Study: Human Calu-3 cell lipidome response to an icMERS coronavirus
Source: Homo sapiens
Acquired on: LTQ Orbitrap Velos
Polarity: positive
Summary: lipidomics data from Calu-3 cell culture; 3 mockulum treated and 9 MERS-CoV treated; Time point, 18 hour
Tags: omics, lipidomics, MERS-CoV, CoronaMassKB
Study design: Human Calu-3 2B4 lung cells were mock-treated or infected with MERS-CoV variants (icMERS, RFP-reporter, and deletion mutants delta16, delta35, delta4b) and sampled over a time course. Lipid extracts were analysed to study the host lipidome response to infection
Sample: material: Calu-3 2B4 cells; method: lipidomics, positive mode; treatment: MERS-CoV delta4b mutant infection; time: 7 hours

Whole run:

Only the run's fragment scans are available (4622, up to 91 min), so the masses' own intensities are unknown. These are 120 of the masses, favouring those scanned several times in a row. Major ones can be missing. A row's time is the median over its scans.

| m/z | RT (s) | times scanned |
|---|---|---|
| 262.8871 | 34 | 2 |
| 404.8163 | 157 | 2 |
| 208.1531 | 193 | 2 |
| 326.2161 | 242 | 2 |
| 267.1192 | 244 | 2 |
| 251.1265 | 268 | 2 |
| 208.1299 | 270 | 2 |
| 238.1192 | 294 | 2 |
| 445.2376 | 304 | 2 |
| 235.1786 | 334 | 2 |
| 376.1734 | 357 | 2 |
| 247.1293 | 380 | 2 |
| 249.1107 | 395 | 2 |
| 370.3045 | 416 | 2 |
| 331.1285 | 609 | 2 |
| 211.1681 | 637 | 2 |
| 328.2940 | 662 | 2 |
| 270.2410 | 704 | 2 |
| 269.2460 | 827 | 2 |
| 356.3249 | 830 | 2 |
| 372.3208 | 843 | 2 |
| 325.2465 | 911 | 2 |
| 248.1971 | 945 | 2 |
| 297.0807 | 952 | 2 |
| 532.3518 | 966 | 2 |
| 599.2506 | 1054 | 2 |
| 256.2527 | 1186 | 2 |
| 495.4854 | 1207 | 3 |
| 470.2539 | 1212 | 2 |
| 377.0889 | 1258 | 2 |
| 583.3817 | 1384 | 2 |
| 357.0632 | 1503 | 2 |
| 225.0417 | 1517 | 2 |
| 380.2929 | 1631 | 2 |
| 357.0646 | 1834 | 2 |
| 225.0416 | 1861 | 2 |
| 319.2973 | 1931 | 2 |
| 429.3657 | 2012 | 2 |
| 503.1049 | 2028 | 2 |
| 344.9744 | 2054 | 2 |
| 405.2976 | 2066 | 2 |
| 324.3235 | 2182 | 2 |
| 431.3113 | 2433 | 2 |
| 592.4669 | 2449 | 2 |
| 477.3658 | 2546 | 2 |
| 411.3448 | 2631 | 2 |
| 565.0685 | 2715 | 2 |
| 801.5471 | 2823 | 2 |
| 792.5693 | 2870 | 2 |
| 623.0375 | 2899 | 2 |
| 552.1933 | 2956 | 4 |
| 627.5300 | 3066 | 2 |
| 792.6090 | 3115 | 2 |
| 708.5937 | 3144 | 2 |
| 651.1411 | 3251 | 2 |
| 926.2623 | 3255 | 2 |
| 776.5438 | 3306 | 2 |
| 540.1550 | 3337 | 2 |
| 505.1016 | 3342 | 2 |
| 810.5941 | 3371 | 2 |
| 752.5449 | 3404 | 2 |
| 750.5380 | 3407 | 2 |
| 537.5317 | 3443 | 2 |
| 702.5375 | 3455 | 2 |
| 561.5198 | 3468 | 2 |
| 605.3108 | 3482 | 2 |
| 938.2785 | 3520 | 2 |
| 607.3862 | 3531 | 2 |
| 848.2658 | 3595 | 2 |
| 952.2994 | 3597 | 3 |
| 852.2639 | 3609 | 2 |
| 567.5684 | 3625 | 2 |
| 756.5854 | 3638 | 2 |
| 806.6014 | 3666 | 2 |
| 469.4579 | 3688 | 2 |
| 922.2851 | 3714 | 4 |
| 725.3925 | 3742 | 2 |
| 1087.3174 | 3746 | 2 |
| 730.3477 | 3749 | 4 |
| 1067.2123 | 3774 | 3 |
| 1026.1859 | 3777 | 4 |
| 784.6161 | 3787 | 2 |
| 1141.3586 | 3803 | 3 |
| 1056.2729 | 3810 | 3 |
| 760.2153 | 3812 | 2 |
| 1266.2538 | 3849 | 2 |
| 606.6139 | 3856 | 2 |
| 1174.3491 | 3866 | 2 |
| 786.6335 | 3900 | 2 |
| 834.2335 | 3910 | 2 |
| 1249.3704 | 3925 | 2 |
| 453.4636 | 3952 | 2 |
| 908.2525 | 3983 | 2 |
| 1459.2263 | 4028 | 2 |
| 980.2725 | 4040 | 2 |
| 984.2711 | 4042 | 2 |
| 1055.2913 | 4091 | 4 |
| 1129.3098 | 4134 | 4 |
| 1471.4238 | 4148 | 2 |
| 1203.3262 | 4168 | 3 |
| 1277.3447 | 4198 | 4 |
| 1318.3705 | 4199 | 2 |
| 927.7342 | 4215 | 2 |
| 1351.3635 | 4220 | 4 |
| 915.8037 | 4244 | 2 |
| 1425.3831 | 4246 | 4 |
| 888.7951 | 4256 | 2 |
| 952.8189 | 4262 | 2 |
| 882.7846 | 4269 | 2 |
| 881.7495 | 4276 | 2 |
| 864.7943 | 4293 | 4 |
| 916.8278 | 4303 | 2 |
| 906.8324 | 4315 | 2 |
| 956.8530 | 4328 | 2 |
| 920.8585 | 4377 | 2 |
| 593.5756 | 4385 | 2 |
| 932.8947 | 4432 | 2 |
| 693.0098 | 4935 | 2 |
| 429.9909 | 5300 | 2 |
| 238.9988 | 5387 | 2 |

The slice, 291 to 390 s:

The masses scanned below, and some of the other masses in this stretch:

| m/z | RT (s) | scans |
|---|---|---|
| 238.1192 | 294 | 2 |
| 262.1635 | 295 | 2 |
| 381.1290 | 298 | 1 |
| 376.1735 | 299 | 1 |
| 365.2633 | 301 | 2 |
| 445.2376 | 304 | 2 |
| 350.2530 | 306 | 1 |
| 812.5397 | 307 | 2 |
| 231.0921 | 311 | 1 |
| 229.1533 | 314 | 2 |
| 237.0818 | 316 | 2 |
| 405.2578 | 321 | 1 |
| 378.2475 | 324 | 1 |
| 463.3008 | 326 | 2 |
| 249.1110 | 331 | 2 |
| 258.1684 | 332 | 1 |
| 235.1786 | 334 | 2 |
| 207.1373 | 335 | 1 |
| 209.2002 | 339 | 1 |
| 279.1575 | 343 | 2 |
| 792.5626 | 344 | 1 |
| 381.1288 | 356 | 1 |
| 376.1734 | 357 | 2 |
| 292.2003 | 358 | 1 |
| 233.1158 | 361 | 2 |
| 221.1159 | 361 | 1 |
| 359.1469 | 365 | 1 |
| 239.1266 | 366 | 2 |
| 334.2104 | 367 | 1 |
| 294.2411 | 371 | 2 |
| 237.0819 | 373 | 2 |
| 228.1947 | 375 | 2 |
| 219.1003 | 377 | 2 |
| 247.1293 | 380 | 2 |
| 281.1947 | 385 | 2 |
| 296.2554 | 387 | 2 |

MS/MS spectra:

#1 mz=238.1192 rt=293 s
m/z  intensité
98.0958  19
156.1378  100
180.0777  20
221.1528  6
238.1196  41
By mass alone: 156.1378 C9H18NO+, 98.0958 C6H12N+. Ranked ion formulas (unconfirmed): C9H21NO4P+, score 0.18.

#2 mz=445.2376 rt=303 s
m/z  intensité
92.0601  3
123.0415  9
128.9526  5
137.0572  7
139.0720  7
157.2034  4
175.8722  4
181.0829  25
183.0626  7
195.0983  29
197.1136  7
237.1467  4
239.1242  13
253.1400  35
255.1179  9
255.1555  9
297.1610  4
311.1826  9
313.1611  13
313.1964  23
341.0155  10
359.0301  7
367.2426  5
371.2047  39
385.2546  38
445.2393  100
Ion formula probably C20H38NaO9+.
Assigned peaks:
445.2393: C20H38NaO9+ precursor
371.2047: C19H31O7+
313.1964: C15H30NaO5+
313.1611: C14H26NaO6+
311.1826: C15H28NaO5+
255.1555: C12H24NaO4+
253.1400: C12H22NaO4+
239.1242: C11H20NaO4+
197.1136: C9H18NaO3+
195.0983: C9H16NaO3+
183.0626: C7H12NaO4+
181.0829: C8H14NaO3+
139.0720: C6H12NaO2+
137.0572: C6H10NaO2+
123.0415: C5H8NaO2+

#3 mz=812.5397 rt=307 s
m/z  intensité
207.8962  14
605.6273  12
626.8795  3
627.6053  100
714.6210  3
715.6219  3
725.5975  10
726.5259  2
Ion formula probably C44H79NO10P+. A better scan would help confirm this.
Assigned peaks:
627.6053: C43H79O2+

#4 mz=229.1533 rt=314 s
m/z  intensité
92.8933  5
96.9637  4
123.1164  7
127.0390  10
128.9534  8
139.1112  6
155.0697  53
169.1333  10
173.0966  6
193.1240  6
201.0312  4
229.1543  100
Ion formula C11H21N2O3+; adduct and structure open. A better scan would help confirm this.
Assigned peaks:
229.1543: C11H21N2O3+ precursor
169.1333: C9H17N2O+ loss of C2H4O2
155.0697: C8H11O3+ loss of C3H10N2
139.1112: C9H15O+ loss of C2H6N2O2
127.0390: C6H7O3+
123.1164: C9H15+

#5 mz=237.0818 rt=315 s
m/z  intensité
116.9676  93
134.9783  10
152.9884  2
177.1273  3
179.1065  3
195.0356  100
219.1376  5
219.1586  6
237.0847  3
Reads as inorganic or metal-containing ion.

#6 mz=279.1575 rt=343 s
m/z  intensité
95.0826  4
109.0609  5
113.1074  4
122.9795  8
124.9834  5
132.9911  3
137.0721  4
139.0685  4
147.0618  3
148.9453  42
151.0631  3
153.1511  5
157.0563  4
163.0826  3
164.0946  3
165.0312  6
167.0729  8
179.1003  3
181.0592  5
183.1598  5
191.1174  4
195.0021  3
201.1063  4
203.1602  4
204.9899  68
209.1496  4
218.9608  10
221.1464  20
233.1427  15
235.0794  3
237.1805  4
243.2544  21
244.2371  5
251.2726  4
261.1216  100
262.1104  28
Ion formula C16H23O4+; adduct and structure open. A better scan would help confirm this. Much of the strong signal is not assigned to this ion.

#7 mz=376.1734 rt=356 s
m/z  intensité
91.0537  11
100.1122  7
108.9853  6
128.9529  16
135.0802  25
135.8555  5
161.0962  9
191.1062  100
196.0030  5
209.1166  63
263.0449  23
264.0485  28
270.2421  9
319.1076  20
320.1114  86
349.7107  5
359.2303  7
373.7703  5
Ion formula probably C20H26NO6+.
Assigned peaks:
320.1114: C16H18NO6+ loss of C4H8
264.0485: C12H10NO6+
209.1166: C12H17O3+
191.1062: C12H15O2+
161.0962: C11H13O+
135.0802: C9H11O+
91.0537: C7H7+

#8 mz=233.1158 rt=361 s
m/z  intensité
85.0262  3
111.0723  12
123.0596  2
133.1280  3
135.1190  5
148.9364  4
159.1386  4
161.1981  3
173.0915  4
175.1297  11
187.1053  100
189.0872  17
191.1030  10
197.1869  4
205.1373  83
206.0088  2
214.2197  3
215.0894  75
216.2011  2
Ion formula C14H17O3+; adduct and structure open. A better scan would help confirm this. Much of the strong signal is not assigned to this ion.

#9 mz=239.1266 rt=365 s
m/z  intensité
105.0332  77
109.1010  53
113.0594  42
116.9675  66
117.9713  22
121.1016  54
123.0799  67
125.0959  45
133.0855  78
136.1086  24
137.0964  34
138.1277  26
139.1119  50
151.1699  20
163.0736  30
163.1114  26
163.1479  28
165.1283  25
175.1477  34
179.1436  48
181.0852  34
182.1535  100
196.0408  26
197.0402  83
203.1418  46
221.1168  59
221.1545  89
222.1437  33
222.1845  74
C13H19O4+; most likely C13H18O4 as [M+H]+. No structure assigned.

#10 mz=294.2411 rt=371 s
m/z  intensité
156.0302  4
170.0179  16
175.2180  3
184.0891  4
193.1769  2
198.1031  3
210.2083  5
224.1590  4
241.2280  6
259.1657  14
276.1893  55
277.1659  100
Ion formula C18H32NO2+; adduct and structure open. A better scan would help confirm this. Much of the strong signal is not assigned to this ion.

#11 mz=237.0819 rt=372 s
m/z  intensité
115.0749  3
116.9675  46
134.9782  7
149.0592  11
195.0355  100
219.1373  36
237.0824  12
Reads as inorganic or metal-containing ion.

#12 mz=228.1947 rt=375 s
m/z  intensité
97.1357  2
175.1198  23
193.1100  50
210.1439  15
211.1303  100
Ion formula probably C13H26NO2+. A better scan would help confirm this. Much of the strong signal is not assigned to this ion.

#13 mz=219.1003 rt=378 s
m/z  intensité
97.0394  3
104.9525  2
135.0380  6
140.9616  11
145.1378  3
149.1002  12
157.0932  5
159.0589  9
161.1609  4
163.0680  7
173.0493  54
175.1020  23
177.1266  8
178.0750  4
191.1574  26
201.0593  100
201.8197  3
Ion formula C13H15O3+; adduct and structure open. A better scan would help confirm this. Much of the strong signal is not assigned to this ion.

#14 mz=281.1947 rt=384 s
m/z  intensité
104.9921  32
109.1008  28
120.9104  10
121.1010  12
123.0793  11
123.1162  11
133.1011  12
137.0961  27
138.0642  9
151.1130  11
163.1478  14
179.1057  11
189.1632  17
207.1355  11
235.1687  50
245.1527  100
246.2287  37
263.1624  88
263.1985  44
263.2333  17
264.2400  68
By mass alone: 163.1478 C12H19+, 137.0961 C9H13O+, 133.1011 C10H13+, 123.1162 C9H15+, 121.1010 C9H13+, 109.1008 C8H13+.

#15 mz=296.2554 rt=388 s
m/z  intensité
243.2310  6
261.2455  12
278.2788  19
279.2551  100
Ion formula C18H34NO2+; adduct and structure open. A better scan would help confirm this.
Assigned peaks:
243.2310: C15H31O2+ loss of C3H3N

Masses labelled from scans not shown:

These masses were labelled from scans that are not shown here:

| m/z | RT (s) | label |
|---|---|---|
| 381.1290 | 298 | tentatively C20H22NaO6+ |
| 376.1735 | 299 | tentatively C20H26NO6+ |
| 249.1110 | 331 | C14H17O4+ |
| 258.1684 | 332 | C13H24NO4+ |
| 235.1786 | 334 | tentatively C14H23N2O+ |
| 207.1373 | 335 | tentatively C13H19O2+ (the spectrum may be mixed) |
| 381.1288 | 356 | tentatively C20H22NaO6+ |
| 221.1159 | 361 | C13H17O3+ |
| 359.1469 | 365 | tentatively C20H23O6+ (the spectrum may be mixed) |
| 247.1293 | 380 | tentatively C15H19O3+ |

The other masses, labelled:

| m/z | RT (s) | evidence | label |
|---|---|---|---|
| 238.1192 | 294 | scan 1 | unknown |
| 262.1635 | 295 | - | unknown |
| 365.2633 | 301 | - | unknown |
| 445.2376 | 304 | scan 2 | tentatively C20H38NaO9+ |
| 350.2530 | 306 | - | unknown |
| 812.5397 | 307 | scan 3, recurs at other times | tentatively C44H79NO10P+ (perhaps background, or a peak's tail) |
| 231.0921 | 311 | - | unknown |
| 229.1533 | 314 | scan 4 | probably C11H21N2O3+ |
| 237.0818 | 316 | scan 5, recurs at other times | probably an inorganic or metal-containing ion (perhaps background, or a peak's tail) |
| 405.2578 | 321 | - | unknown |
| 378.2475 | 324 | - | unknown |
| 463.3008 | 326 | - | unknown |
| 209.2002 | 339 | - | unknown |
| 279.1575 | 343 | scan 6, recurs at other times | probably C16H23O4+ (the spectrum may be mixed) (perhaps background, or a peak's tail) |
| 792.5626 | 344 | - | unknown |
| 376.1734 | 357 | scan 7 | tentatively C20H26NO6+ |
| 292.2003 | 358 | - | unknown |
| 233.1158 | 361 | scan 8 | probably C14H17O3+ (the spectrum may be mixed) |
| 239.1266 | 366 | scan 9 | probably C13H18O4 [M+H]+ |
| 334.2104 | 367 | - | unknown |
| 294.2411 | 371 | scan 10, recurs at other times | probably C18H32NO2+ (the spectrum may be mixed) (perhaps background, or a peak's tail) |
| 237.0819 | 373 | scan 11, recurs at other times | probably an inorganic or metal-containing ion (perhaps background, or a peak's tail) |
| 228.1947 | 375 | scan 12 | tentatively C13H26NO2+ (the spectrum may be mixed) |
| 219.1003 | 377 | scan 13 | probably C13H15O3+ (the spectrum may be mixed) |
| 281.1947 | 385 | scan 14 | unknown |
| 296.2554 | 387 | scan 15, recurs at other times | probably C18H34NO2+ (perhaps background, or a peak's tail) |